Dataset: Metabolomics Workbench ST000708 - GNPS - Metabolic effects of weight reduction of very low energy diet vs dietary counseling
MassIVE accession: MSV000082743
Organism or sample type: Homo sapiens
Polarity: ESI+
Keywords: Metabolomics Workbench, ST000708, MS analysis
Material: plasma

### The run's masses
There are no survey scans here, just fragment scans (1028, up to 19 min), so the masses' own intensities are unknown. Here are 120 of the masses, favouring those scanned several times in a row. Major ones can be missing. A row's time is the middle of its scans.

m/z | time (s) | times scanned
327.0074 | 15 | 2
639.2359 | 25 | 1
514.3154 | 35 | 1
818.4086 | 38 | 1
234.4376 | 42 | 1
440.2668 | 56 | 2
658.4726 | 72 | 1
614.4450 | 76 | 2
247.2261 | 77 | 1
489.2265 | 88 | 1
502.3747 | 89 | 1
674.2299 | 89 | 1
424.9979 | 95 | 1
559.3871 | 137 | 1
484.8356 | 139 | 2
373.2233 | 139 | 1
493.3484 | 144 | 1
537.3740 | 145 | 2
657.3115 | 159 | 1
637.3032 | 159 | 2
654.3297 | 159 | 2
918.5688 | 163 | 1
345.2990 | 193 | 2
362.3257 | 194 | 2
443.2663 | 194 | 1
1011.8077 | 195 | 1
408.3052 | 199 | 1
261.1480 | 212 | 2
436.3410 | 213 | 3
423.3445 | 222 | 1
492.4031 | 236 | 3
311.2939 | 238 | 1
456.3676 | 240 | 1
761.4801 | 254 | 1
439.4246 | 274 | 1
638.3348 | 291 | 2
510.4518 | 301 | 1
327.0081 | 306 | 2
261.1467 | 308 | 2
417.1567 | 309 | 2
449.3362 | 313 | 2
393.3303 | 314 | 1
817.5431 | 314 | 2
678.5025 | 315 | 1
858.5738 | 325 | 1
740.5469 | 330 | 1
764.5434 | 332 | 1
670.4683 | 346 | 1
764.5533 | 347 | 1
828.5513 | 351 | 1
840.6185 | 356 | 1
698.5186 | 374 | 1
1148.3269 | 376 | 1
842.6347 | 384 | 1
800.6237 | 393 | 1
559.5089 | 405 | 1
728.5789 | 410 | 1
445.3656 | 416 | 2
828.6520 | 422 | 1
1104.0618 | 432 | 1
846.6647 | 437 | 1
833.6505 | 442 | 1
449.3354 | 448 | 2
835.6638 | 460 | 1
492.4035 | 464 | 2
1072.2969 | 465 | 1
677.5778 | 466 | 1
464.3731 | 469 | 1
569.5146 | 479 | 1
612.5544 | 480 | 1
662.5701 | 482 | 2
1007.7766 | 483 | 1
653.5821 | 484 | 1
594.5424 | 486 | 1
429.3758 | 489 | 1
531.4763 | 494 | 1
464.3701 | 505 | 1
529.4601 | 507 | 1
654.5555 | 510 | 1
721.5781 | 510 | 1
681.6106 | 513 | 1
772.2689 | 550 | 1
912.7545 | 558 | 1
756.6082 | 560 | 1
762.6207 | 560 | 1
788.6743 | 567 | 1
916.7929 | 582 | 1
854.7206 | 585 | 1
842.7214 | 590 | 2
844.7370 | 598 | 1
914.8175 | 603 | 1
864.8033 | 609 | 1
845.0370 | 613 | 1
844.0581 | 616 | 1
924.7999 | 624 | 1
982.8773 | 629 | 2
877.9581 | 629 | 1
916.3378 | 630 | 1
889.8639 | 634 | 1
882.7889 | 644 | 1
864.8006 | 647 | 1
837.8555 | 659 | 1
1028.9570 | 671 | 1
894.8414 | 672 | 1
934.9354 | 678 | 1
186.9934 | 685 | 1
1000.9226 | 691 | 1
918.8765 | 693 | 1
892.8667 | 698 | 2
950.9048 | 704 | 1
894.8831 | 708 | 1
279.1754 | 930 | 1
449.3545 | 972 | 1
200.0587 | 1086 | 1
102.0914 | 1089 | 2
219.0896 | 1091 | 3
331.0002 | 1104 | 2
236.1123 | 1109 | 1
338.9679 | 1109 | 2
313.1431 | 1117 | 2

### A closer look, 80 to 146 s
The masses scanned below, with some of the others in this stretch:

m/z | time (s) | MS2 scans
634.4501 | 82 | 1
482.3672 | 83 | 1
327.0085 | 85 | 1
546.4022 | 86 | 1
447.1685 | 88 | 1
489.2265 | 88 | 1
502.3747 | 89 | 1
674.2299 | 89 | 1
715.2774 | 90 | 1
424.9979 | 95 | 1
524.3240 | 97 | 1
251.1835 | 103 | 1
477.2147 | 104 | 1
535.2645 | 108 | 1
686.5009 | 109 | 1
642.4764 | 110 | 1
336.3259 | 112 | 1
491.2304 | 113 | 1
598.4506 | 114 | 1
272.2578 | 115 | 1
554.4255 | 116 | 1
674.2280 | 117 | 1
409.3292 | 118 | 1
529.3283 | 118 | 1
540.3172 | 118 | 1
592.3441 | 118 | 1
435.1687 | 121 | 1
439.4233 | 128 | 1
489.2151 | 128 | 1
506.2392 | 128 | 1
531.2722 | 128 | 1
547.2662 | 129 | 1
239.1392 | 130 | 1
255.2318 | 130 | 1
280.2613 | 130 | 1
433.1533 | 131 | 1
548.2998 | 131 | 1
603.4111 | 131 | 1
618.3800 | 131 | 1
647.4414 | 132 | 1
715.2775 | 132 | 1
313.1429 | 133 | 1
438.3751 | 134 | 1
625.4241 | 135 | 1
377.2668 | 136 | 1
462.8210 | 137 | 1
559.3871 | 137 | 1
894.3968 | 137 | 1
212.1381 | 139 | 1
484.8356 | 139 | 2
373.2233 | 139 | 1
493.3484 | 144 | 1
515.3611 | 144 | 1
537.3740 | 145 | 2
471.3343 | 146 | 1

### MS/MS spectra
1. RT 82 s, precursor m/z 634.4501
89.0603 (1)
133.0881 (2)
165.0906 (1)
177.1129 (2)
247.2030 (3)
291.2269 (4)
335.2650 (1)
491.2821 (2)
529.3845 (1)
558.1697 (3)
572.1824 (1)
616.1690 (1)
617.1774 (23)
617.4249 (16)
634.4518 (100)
Composition C33H64NO10+; not identified further.

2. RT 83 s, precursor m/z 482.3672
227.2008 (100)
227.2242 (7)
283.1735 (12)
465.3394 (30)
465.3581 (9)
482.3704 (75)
[M+NH4]+ of C24H48O8; a weak lead is CCCCCCCCCCCC(=O)OCCOCCOCCOCCOCCOCCO or something close to it. Estimated probability 0.65. Class: Fatty Acyls.
Annotated peaks:
  m/z 227.2008 C14H27O2+
  m/z 283.1735 C12H27O7+
  m/z 465.3394 C24H49O8+
  m/z 482.3704 precursor

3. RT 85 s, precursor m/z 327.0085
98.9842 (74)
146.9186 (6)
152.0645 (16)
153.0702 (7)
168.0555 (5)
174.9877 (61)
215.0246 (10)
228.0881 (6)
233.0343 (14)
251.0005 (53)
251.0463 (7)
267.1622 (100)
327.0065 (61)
Composition C9H19Cl3O4P+; not identified further. This scan alone may not settle the call.

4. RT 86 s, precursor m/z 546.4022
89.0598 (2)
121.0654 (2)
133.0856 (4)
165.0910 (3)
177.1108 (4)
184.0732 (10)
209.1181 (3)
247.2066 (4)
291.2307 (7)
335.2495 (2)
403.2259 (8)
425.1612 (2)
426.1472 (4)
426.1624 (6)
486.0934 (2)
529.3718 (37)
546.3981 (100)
Ion C29H56NO8+, likely [M+NH4]+ of C29H52O8; structure open. Estimated probability 0.96. Class: Benzene and substituted derivatives.
Annotated peaks:
  m/z 121.0654 C8H9O+
  m/z 165.0910 C10H13O2+
  m/z 209.1181 C12H17O3+
  m/z 247.2066 C17H27O+
  m/z 291.2307 C19H31O2+
  m/z 529.3718 C29H53O8+
  m/z 546.3981 precursor
Structure candidates for C29H52O8 [M+NH4]+, most likely first:
  CCCCCCC(C)(C)c1ccc(OCCOCCOCCOCCOCCOCCOCCO)cc1 (0.31)
  CCCCCCCCCc1ccc(OCCOCCOCCOCCOCCOCCOCCO)cc1 (0.15)
  CCC(C)CCC(CC)c1ccc(OCCOCCOCCOCCOCCOCCOCCO)cc1 (0.05)
  CC(C)CCCCCCc1ccc(OCCOCCOCCOCCOCCOCCOCCO)cc1 (0.04)
  none of these (0.45)

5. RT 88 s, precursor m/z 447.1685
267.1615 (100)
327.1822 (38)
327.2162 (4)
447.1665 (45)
Tentative formulas, best first: C21H27N4O5S+ 0.17.

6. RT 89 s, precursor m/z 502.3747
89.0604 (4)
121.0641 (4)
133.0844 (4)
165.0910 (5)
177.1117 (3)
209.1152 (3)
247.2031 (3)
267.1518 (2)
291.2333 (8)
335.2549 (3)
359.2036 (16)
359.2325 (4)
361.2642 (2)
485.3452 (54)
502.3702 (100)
Ion C27H52NO7+, likely [M+NH4]+ of C27H48O7; structure open. Estimated probability 0.89.
Annotated peaks:
  m/z 121.0641 C8H9O+
  m/z 165.0910 C10H13O2+
  m/z 209.1152 C12H17O3+
  m/z 359.2036 C18H31O7+
  m/z 485.3452 C27H49O7+
  m/z 502.3702 precursor
Structure candidates for C27H48O7 [M+NH4]+, most likely first:
  CCCCCCC(C)(C)c1ccc(OCCOCCOCCOCCOCCOCCO)cc1 (0.13)
  CCCCCCCCCc1ccc(OCCOCCOCCOCCOCCOCCO)cc1 (0.12)
  none of these (0.75)

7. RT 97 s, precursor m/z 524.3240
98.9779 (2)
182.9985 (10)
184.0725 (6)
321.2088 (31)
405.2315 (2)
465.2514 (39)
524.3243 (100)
Losses from the precursor: C3H9N to 465.2514. Tentative formulas, best first: C25H50NO8S+ 0.20.

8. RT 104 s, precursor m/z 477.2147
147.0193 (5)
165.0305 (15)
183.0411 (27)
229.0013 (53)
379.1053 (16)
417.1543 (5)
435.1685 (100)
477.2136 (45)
Tentative composition C22H39O7P2+. Estimated probability 0.74. Class: Benzene and substituted derivatives.
Annotated peaks:
  m/z 147.0193 C5H8O3P+
  m/z 165.0305 C5H10O4P+
  m/z 229.0013 C5H11O6P2+
  m/z 379.1053 C15H25O7P2+
  m/z 435.1685 C19H33O7P2+
  m/z 477.2136 precursor

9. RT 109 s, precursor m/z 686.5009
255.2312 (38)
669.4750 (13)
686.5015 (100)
[M+NH4]+ of C34H68O12; a weak lead is CCCCCCCCCCCCCC(=O)OCCOCCOCCOCCOCCOCCOCCOCCOCCOCCO or something close to it. Estimated probability 0.50. Class: Fatty Acyls.
Annotated peaks:
  m/z 255.2312 C16H31O2+
  m/z 669.4750 C34H69O12+
  m/z 686.5015 precursor

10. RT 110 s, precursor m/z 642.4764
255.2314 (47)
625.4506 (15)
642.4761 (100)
Tentative composition C32H68NO11+. Estimated probability 0.54.
Annotated peaks:
  m/z 255.2314 C16H31O2+
  m/z 625.4506 C32H65O11+
  m/z 642.4761 precursor

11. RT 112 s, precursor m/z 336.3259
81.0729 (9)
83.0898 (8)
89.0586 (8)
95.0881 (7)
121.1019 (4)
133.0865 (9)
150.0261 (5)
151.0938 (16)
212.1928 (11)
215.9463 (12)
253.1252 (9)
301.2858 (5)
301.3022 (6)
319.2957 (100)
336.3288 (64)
Small ions: 133.0865 C6H13O3+, 89.0586 C4H9O2+.

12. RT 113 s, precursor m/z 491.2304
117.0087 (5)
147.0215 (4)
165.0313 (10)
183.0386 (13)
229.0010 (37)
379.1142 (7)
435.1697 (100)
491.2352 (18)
Tentative composition C23H41O7P2+. Estimated probability 0.59.
Annotated peaks:
  m/z 165.0313 C5H10O4P+
  m/z 229.0010 C5H11O6P2+
  m/z 435.1697 C19H33O7P2+
  m/z 491.2352 precursor

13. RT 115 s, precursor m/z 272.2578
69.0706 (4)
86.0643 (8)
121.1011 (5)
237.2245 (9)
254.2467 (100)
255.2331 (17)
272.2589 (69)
Losses from the precursor: H2O to 254.2467. Tentative formulas, best first: C16H34NO2+ 0.91. Top candidate: [M+H]+ of C16H33NO2. Assuming C16H34NO2+: peaks explained: 254.2467 C16H32NO+, 121.1011 C9H13+, 69.0706 C5H9+.

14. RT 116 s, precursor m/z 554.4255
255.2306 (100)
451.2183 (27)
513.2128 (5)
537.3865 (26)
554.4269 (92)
Ion C28H60NO9+, likely [M+NH4]+ of C28H56O9; structure open. Estimated probability 0.98.
Annotated peaks:
  m/z 255.2306 C16H31O2+
  m/z 554.4269 precursor
Structure candidates for C28H56O9 [M+NH4]+, most likely first:
  CCCCCCCCCCCCCC(=O)OCCOCCOCCOCCOCCOCCOCCO (0.46)
  none of these (0.54)

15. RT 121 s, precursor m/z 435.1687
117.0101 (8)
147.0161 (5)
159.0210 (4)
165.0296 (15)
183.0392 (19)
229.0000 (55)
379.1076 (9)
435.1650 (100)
Tentative composition C19H33O7P2+. This scan alone may not settle the call.

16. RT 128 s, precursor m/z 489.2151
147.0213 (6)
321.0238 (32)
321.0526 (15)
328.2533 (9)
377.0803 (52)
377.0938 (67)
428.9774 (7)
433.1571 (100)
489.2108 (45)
Tentative composition C23H39O7P2+. This ion alone may not settle the call.

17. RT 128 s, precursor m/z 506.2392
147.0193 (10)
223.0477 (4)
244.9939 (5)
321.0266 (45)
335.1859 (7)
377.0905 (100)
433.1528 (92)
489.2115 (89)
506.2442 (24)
Ion C23H42NO7P2+, likely [M+NH4]+ of C23H38O7P2; structure open. Estimated probability 0.81.
Annotated peaks:
  m/z 147.0193 C5H8O3P+
  m/z 223.0477 C4H17O6P2+
  m/z 321.0266 C11H15O7P2+
  m/z 377.0905 C15H23O7P2+
  m/z 433.1528 C19H31O7P2+
  m/z 506.2442 precursor
Structure candidates for C23H38O7P2 [M+NH4]+, most likely first:
  CC(C)(C)c1cc(C(C)(C)C)c(OP2OCC3(CO2)COP(=O)(O)OC3)c(C(C)(C)C)c1 (in silico) (0.18)
  none of these (0.82)

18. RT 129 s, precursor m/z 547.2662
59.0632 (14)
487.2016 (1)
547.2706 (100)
Tentative composition C25H45N2O7P2+. This ion alone may not settle the call.

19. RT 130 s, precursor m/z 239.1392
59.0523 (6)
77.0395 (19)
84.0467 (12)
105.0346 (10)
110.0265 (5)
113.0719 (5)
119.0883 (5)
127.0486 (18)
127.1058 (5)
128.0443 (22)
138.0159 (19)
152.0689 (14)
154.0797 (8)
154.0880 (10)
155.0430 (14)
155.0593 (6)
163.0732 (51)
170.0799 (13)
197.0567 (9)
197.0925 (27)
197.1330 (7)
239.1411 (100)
Losses from the precursor: C3H6 to 197.0925. Small ions: 77.0395 C6H5+.

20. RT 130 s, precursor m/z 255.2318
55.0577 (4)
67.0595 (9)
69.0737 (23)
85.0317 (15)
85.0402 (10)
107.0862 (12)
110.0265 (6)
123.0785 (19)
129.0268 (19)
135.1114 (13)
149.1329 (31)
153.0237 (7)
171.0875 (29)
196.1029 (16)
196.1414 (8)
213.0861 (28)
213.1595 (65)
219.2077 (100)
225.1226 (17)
Composition C16H31O2+; not identified further. This scan alone may not settle the call.

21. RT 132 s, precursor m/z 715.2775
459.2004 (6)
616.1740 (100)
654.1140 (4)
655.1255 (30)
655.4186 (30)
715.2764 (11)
Tentative formulas, best first: C33H47O17+ 0.15.

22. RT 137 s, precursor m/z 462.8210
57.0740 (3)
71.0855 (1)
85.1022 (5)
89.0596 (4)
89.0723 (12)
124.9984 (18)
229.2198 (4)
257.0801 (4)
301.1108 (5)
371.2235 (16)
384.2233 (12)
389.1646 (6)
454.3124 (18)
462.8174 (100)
Small ions: 89.0596 C4H9O2+, 71.0855 C5H11+.

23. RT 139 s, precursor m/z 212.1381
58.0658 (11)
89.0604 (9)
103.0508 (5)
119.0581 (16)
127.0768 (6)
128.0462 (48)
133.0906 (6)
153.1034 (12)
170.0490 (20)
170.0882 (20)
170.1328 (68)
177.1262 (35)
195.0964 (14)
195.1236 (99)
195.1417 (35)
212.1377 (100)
Small ions: 89.0604 C4H9O2+, 58.0658 C3H8N+.

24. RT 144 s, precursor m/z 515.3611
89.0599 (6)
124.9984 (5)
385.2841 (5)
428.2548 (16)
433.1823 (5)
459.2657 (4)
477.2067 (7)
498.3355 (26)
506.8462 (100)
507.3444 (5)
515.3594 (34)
Losses from the precursor: NH3 to 498.3355. Small ions: 89.0599 C4H9O2+.

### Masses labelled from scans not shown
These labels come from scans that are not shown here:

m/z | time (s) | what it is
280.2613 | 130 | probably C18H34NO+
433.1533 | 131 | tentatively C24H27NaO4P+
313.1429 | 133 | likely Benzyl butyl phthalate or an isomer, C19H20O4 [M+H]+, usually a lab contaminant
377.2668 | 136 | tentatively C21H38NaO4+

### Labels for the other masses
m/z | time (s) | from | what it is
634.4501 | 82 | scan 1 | probably C33H64NO10+
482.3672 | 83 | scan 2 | tentatively CCCCCCCCCCCC(=O)OCCOCCOCCOCCOCCOCCO or an isomer, C24H48O8 [M+NH4]+, usually a lab contaminant
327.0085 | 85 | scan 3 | probably C9H19Cl3O4P+
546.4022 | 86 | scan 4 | probably C29H52O8 [M+NH4]+
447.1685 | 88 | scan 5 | unlabelled
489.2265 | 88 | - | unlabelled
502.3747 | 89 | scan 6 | probably C27H48O7 [M+NH4]+
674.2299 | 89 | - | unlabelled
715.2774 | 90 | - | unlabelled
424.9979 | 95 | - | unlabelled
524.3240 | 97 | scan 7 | unlabelled
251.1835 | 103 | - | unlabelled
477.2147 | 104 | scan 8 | tentatively C22H39O7P2+
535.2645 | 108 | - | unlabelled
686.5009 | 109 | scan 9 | tentatively CCCCCCCCCCCCCC(=O)OCCOCCOCCOCCOCCOCCOCCOCCOCCOCCO or an isomer, C34H68O12 [M+NH4]+, usually a lab contaminant
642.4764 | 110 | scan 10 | tentatively C32H68NO11+
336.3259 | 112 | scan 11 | unlabelled
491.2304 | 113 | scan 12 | tentatively C23H41O7P2+
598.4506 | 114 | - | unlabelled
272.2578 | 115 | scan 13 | unlabelled
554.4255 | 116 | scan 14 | probably C28H56O9 [M+NH4]+
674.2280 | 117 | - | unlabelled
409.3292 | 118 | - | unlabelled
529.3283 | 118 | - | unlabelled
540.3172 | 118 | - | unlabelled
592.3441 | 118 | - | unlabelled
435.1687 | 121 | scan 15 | tentatively C19H33O7P2+
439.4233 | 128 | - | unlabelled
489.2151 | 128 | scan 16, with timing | probably [M+H]+ of the molecule that gives 506.2392 (C23H38O7P2)
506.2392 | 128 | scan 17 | probably C23H38O7P2 [M+NH4]+
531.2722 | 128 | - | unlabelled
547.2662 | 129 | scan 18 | tentatively C25H45N2O7P2+
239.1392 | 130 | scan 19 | unlabelled
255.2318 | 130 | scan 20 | probably C16H31O2+
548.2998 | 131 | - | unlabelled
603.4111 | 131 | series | likely an ethoxylated polymer, one of a series with steps of C2H4O
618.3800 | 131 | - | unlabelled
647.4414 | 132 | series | likely an ethoxylated polymer, one of a series with steps of C2H4O
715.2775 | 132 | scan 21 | unlabelled
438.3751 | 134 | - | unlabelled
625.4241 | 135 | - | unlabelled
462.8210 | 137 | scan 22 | unlabelled
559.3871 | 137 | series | likely an ethoxylated polymer, one of a series with steps of C2H4O
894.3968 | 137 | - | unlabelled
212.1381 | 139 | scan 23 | unlabelled
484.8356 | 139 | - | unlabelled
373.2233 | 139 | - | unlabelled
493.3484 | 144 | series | likely an ethoxylated polymer, one of a series with steps of C2H4O
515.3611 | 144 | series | likely an ethoxylated polymer, one of a series with steps of C2H4O
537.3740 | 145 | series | likely an ethoxylated polymer, one of a series with steps of C2H4O
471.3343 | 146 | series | likely an ethoxylated polymer, one of a series with steps of C2H4O

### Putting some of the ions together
- At 128 s, 2 masses probably come from one molecule, C23H38O7P2: 506.2392 [M+NH4]+ and 489.2151 [M+H]+.